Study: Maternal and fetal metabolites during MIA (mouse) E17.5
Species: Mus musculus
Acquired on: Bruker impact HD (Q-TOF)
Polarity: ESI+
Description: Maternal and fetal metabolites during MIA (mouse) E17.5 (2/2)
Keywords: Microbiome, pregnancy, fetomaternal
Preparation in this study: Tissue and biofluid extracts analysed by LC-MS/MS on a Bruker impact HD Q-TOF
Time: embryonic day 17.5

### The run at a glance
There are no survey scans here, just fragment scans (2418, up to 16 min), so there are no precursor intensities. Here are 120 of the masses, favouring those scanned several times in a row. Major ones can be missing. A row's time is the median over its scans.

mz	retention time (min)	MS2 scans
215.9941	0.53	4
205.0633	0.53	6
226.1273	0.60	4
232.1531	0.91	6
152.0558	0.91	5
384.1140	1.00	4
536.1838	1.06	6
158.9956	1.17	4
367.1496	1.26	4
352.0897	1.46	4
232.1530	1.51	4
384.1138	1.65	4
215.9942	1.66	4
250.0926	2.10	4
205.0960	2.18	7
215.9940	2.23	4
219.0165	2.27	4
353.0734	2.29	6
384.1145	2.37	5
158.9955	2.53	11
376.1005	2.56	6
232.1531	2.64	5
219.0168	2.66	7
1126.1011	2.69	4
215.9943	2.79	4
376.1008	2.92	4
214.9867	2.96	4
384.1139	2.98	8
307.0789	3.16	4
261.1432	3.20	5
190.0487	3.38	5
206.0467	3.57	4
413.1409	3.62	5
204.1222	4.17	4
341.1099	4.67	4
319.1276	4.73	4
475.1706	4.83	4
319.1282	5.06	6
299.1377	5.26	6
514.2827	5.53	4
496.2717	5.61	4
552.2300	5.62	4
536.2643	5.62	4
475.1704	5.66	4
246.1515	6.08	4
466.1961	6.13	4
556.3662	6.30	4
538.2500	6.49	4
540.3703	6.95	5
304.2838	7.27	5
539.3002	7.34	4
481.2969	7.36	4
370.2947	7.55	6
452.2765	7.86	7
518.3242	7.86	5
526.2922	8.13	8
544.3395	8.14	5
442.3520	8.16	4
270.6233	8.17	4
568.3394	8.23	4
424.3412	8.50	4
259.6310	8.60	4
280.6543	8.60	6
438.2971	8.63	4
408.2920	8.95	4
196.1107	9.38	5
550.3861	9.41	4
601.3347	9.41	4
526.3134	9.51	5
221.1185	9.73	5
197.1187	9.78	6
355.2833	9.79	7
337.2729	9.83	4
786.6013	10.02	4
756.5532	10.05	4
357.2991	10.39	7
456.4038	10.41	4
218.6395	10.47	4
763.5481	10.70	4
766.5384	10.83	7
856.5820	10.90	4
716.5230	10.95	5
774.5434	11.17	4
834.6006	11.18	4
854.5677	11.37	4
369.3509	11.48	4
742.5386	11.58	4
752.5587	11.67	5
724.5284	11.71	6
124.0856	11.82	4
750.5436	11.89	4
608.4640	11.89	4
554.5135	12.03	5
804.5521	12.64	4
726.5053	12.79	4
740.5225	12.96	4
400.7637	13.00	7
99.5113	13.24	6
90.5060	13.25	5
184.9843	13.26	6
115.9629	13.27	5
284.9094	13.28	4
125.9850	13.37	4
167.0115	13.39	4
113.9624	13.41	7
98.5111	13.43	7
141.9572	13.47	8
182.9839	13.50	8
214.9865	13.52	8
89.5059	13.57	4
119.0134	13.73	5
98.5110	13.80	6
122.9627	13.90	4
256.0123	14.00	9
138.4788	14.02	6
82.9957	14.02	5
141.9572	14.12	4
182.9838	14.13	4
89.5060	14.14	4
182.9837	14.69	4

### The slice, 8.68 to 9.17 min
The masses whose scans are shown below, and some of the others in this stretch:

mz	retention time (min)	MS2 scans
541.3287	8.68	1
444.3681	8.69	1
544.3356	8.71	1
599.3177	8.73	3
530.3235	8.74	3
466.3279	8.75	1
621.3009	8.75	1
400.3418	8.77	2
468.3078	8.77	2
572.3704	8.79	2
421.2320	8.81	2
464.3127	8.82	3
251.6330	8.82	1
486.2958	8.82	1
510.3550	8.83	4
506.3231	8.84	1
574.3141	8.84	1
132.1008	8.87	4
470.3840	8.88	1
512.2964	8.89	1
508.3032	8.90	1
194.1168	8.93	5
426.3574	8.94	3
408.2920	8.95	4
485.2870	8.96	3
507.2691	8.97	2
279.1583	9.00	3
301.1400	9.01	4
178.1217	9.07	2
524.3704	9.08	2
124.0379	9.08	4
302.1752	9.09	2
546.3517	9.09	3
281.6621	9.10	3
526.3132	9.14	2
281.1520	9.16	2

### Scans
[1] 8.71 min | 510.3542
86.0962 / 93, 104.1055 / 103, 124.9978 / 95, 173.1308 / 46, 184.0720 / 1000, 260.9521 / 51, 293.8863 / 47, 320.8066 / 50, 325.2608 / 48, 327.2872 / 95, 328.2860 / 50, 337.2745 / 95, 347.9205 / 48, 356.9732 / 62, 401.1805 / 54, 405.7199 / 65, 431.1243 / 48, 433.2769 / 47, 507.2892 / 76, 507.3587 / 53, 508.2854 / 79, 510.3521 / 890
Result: lysophosphatidylcholine; LPC 17:0; C25H52NO7P; [M+H]+.
Annotated peaks: 510.3521 C25H53NO7P+ precursor | 327.2872 C20H39O3+ | 184.0720 C5H15NO4P+ | 173.1308 C13H17+ | 104.1055 C5H14NO+ | 86.0962 C5H12N+

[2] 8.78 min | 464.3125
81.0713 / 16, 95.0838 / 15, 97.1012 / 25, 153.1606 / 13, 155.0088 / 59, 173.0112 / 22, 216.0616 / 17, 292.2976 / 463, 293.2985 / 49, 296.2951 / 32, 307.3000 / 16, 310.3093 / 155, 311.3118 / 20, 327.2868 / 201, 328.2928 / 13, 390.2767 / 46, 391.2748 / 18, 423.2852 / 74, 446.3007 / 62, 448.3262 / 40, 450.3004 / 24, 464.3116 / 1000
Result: Ion C23H47NO6P+, likely [M+H]+ of C23H46NO6P; structure open. Confidence 0.92.
Annotated peaks: 464.3116 C23H47NO6P+ precursor | 446.3007 C23H45NO5P+ (H2O lost) | 423.2852 C21H44O6P+ (C2H3N lost) | 390.2767 C20H41NO4P+ (C3H6O2 lost) | 327.2868 C20H39O3+ | 310.3093 C20H40NO+ | 292.2976 C20H38N+ | 155.0088 C3H8O5P+ | 97.1012 C7H13+

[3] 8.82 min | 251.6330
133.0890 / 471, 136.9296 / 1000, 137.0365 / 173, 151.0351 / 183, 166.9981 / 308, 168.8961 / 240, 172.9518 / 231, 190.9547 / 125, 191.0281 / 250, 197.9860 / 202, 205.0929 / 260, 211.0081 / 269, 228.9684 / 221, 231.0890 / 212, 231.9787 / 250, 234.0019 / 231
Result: Reads as inorganic or metal-containing ion. This scan alone may not settle the call. Confidence 0.64.

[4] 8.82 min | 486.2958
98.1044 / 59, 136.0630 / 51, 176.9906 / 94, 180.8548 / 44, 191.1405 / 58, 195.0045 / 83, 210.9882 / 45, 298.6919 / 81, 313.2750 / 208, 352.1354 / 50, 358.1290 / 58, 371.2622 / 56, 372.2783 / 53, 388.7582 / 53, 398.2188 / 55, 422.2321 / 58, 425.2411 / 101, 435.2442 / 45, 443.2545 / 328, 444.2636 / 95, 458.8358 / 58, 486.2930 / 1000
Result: Comes out with scan 2, and together they fit one molecule, C23H46NO6P, as [M+H]+ there and [M+Na]+ here. That would make the ion C23H46NNaO6P+.

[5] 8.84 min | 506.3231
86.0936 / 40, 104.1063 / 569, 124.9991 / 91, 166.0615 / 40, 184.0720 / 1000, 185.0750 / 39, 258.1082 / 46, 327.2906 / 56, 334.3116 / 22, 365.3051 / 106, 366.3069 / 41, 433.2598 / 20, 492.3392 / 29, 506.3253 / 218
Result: Ion formula C25H49NO7P+; adduct and structure open. Confidence 1.00. Class: Glycerophospholipids.
Annotated peaks: 506.3253 C25H49NO7P+ precursor | 258.1082 C8H21NO6P+ | 184.0720 C5H15NO4P+ | 166.0615 C5H13NO3P+ | 124.9991 C2H6O4P+ | 104.1063 C5H14NO+

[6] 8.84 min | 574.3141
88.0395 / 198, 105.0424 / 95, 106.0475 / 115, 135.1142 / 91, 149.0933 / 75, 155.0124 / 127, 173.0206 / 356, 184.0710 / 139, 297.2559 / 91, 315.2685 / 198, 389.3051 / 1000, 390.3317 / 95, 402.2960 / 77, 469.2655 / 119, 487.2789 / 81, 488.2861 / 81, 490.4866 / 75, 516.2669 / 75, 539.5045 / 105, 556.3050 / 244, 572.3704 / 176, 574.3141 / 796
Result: Likely the lipid LPS 22:4 (C28H48NO9P, [M+H]+). Confidence 0.74.
Annotated peaks: 574.3141 C28H49NO9P+ precursor | 516.2669 C25H43NO8P+ (C3H6O lost) | 487.2789 C25H44O7P+ (C3H5NO2 lost) | 402.2960 C25H40NO3+ | 297.2559 C22H33+ | 173.0206 C3H10O6P+ | 88.0395 C3H6NO2+

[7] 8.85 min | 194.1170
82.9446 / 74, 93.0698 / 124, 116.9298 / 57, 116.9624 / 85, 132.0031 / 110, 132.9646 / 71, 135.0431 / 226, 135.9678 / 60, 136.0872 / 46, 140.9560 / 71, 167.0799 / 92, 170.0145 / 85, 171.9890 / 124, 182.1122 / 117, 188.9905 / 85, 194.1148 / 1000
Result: Precursor loses C3H9N to 135.0431. By mass alone: 93.0698 C7H9+. Formula: undetermined. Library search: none.

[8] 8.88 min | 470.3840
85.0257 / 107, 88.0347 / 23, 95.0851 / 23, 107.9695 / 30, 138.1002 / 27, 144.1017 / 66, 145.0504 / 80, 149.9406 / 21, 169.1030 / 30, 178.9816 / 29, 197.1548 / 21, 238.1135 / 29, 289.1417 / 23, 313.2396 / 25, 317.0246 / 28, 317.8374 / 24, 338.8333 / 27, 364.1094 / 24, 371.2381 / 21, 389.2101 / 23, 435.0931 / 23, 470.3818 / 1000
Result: By mass alone: 144.1017 C7H14NO2+, 95.0851 C7H11+. Formula: undetermined. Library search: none.

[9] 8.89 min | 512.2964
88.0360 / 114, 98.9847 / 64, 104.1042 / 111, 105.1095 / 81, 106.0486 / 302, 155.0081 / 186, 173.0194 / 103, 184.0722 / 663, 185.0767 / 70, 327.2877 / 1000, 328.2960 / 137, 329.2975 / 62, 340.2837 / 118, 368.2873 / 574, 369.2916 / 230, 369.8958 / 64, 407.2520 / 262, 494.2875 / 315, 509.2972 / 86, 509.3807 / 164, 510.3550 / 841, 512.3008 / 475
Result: Likely the lipid LPS 17:0 (C23H46NO9P, [M+H]+). Confidence 0.87.
Annotated peaks: 512.3008 C23H47NO9P+ precursor | 494.2875 C23H45NO8P+ (H2O lost) | 407.2520 C20H40O6P+ | 340.2837 C20H38NO3+ | 327.2877 C20H39O3+ | 184.0722 C5H15NO4P+ | 173.0194 C3H10O6P+ | 106.0486 C3H8NO3+

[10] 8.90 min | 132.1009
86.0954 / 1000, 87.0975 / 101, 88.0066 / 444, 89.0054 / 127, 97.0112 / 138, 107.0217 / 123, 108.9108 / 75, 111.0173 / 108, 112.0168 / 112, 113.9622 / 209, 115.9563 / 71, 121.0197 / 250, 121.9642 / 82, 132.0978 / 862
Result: Precursor loses CH2O2 to 86.0954. By mass alone: 86.0954 C5H12N+. Commonly read as 86.0954 (leucine or isoleucine immonium), though other structures fit. Formula: undetermined. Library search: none.

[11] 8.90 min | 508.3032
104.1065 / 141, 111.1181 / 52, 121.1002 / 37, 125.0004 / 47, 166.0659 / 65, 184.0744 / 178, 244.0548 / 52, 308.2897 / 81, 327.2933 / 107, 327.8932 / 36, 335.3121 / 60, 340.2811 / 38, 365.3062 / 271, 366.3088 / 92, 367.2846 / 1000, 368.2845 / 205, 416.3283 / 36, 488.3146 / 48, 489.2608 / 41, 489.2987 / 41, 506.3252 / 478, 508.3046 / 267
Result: Tentative composition C24H47NO8P+. Confidence 0.74.
Annotated peaks: 508.3046 C24H47NO8P+ precursor | 104.1065 C5H14NO+

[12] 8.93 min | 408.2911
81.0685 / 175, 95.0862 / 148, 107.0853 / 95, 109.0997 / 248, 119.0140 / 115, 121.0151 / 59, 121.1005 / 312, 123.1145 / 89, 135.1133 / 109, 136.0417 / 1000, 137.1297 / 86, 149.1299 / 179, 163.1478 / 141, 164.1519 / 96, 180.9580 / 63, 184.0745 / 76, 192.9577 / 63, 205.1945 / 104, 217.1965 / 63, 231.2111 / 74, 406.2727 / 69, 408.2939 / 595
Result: By mass alone: 163.1478 C12H19+, 121.1005 C9H13+, 109.0997 C8H13+, 107.0853 C8H11+, 81.0685 C6H9+. Tentative formulas, best first: C24H42NO2S+ 0.09. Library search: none.

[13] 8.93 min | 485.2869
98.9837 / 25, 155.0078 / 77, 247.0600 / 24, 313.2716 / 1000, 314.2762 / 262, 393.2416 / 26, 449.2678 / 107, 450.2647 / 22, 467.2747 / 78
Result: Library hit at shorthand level: LPG 16:0 | C22H45O9P | [M+H]+. Class: lysophosphatidylglycerol.
Annotated peaks: 313.2716 C19H37O3+

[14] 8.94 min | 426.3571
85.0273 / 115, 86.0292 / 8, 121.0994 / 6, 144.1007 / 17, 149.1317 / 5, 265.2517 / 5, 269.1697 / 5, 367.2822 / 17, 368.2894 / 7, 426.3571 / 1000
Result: [M+H]+ of CAR 18:1, C25H47NO4 (rule-based lipid annotation). Double-bond position and branching are not determined.
Annotated peaks: 426.3571 C25H48NO4+ precursor | 367.2822 C22H39O4+ (C3H9N lost) | 265.2517 C18H33O+ | 149.1317 C11H17+ | 144.1007 C7H14NO2+ | 85.0273 C4H5O2+

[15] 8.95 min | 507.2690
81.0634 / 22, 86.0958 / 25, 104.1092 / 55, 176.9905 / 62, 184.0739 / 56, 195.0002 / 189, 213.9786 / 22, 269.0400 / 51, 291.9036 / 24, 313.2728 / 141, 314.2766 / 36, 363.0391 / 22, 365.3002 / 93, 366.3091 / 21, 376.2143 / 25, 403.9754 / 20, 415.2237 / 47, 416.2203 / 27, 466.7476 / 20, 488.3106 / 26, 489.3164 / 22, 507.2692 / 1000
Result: Elutes with scan 13, and the two masses fit one molecule, C22H45O9P, as [M+H]+ there and [M+Na]+ here. Going by this scan only: By mass alone: 86.0958 C5H12N+. Formula: undetermined. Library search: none.

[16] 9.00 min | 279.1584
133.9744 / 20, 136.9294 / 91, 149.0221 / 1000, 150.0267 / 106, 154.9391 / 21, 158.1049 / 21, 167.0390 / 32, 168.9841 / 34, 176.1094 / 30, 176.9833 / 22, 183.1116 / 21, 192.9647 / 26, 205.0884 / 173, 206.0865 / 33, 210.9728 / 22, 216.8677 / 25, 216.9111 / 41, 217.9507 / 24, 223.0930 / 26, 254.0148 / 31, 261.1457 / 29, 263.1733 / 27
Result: Ion C16H23O4+, likely [M+H]+ of C16H22O4; structure open. Confidence 0.98.
Annotated peaks: 149.0221 C8H5O3+
Structure candidates for C16H22O4 [M+H]+, most likely first: 0.09 Dibutyl phthalate, CCCCOC(=O)c1ccccc1C(=O)OCCCC | 0.03 Butyl isobutyl phthalate, CCCCOC(=O)c1ccccc1C(=O)OCC(C)C | 0.88 not listed

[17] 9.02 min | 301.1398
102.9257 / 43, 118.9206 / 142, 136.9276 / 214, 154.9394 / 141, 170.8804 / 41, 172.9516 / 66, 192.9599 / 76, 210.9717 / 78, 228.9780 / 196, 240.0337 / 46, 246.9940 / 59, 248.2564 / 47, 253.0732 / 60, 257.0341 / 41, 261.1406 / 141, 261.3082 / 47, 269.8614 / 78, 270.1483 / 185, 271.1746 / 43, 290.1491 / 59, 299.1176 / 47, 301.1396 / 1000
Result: Appears at about the same time as scan 16, and together they fit one molecule, C16H22O4, as [M+H]+ there and [M+Na]+ here. The ion is then C16H22NaO4+.

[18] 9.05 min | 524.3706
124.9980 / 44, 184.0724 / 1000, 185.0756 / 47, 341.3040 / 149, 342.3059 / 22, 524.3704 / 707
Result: Ion formula C26H55NO7P+; adduct and structure open. Confidence 1.00. Class: Glycerophospholipids.
Annotated peaks: 524.3704 C26H55NO7P+ precursor | 341.3040 C21H41O3+ | 184.0724 C5H15NO4P+

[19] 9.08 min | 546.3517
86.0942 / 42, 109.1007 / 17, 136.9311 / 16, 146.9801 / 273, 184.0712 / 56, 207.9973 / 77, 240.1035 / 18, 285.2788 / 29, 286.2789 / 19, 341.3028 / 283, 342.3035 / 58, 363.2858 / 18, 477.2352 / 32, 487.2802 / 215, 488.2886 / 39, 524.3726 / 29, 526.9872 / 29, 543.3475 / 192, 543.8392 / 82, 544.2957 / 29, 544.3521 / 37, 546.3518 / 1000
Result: Tentatively the lipid LPC 18:0 (C26H54NO7P, [M+Na]+).

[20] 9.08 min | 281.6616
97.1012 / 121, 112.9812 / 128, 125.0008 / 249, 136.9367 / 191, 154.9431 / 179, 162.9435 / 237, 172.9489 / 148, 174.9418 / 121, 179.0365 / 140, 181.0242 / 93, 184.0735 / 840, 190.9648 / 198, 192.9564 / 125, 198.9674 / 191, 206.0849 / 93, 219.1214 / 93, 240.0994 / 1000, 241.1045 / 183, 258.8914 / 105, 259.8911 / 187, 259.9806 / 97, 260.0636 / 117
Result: Formula: undetermined. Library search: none.

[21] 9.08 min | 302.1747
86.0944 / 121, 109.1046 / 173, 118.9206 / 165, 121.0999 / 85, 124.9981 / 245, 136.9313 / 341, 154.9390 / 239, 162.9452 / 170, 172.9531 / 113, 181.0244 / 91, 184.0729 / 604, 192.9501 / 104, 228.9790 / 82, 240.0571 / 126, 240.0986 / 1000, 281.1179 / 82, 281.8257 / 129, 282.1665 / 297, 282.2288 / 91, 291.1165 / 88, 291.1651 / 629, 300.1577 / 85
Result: Precursor loses HF to 282.1665. By mass alone: 121.0999 C9H13+. Formula: undetermined. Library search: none.

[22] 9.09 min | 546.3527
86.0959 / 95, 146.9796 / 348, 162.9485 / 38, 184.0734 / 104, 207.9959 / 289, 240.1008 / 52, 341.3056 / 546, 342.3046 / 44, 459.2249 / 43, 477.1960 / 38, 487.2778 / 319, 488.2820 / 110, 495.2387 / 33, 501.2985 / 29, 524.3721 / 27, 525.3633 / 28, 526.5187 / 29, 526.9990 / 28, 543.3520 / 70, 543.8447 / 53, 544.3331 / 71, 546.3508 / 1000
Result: Tentatively the lipid LPC 18:0 (C26H54NO7P, [M+Na]+). Confidence 0.68.
Annotated peaks: 546.3508 C26H54NNaO7P+ precursor | 487.2778 C23H45NaO7P+ (C3H9N lost) | 341.3056 C24H39N+• | 207.9959 C3H8NNaO6P+ | 86.0959 C5H12N+

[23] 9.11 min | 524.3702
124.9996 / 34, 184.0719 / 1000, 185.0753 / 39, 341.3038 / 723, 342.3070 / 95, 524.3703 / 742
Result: Appears at about the same time as scan 19, and together they fit one molecule, C26H54NO7P, as [M+Na]+ there and [M+H]+ here. That would make the ion C26H55NO7P+.
Annotated peaks: 524.3703 C26H55NO7P+ precursor | 341.3038 C21H41O3+ | 184.0719 C5H15NO4P+

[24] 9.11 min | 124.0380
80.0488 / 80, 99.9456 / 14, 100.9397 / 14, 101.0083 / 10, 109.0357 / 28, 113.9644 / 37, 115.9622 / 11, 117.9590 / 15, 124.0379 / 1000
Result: Ion C6H6NO2+, likely [M+H]+ of C6H5NO2; structure open.

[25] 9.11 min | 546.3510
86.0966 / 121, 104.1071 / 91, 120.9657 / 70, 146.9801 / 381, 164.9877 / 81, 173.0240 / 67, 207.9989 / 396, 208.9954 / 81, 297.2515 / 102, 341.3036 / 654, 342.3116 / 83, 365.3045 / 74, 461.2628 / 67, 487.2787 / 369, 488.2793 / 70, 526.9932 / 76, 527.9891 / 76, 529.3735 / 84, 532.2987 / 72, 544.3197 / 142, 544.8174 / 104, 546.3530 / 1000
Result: Tentatively the lipid LPC 18:0 or its isomer PC O-18:0 (C26H54NO7P, [M+Na]+). Confidence 0.56.
Annotated peaks: 546.3530 C26H54NNaO7P+ precursor | 487.2787 C23H45NaO7P+ (C3H9N lost) | 461.2628 C21H43NaO7P+ (C5H11N lost) | 365.3045 C23H41O3+ | 341.3036 C21H41O3+ | 146.9801 C2H5NaO4P+ | 104.1071 C5H14NO+ | 86.0966 C5H12N+

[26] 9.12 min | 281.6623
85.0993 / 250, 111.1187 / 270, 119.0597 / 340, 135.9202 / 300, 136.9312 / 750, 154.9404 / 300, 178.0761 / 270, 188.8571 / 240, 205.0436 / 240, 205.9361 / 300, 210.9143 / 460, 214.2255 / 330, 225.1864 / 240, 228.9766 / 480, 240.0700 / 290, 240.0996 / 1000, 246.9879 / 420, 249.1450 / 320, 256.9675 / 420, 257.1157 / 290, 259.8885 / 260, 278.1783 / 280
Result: Formula: undetermined. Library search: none.

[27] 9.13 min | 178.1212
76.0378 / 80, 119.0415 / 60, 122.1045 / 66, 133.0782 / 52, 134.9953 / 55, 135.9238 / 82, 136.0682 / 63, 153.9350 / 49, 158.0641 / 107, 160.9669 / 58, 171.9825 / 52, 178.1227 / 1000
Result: Tentative composition C11H16NO+. This scan alone may not settle the call.

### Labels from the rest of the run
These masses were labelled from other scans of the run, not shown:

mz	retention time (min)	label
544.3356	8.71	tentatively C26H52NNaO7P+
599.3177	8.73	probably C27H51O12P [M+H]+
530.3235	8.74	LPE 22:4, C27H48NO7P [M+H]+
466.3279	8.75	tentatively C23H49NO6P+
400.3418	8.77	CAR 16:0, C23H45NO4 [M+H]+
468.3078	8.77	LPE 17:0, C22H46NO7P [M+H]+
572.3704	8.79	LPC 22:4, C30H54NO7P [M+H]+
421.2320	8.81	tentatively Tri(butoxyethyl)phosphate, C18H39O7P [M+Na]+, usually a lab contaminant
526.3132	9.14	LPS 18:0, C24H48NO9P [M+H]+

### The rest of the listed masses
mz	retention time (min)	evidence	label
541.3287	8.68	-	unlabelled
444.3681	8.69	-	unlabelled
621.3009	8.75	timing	probably [M+Na]+ of the molecule that gives 599.3177 (C27H51O12P)
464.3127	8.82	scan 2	probably C23H46NO6P [M+H]+
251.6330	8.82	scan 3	probably an inorganic or metal-containing ion
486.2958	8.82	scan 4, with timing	probably [M+Na]+ of the molecule that gives 464.3127 (C23H46NO6P)
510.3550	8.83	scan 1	LPC 17:0, C25H52NO7P [M+H]+
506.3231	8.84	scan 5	C25H49NO7P+
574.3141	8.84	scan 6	likely LPS 22:4, C28H48NO9P [M+H]+
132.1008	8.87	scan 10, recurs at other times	unlabelled (perhaps background, or a peak's tail)
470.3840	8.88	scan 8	unlabelled
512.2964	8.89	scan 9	likely LPS 17:0, C23H46NO9P [M+H]+
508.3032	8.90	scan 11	tentatively C24H47NO8P+
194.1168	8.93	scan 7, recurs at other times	unlabelled (perhaps background, or a peak's tail)
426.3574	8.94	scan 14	CAR 18:1, C25H47NO4 [M+H]+
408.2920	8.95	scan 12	unlabelled
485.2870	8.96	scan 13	putatively LPG 16:0, C22H45O9P [M+H]+
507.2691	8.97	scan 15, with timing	probably [M+Na]+ of the molecule that gives 485.2870 (putatively LPG 16:0)
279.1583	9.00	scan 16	probably C16H22O4 [M+H]+
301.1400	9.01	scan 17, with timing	probably [M+Na]+ of the molecule that gives 279.1583 (C16H22O4)
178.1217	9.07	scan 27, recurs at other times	tentatively C11H16NO+ (perhaps background, or a peak's tail)
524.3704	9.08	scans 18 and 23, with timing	probably [M+H]+ of the molecule that gives 546.3517 (tentatively LPC 18:0)
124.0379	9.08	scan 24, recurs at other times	probably C6H5NO2 [M+H]+ (perhaps background, or a peak's tail)
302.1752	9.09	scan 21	unlabelled
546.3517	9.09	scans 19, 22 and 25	tentatively LPC 18:0, C26H54NO7P [M+Na]+
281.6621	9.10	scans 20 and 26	unlabelled
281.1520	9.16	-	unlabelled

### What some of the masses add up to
- At 8.73 min, 2 masses probably come from one molecule, C27H51O12P: 599.3177 [M+H]+ and 621.3009 [M+Na]+.
- At 8.82 min, 2 masses probably come from one molecule, C23H46NO6P: 464.3127 [M+H]+ and 486.2958 [M+Na]+.
- At 8.96 min, 2 masses probably come from one molecule, putatively LPG 16:0 (C22H45O9P): 485.2870 [M+H]+ and 507.2691 [M+Na]+.
- At 9.00 min, 2 masses probably come from one molecule, C16H22O4: 279.1583 [M+H]+ and 301.1400 [M+Na]+.
- At 9.09 min, 2 masses probably come from one molecule, tentatively LPC 18:0 (C26H54NO7P): 546.3517 [M+Na]+ and 524.3704 [M+H]+.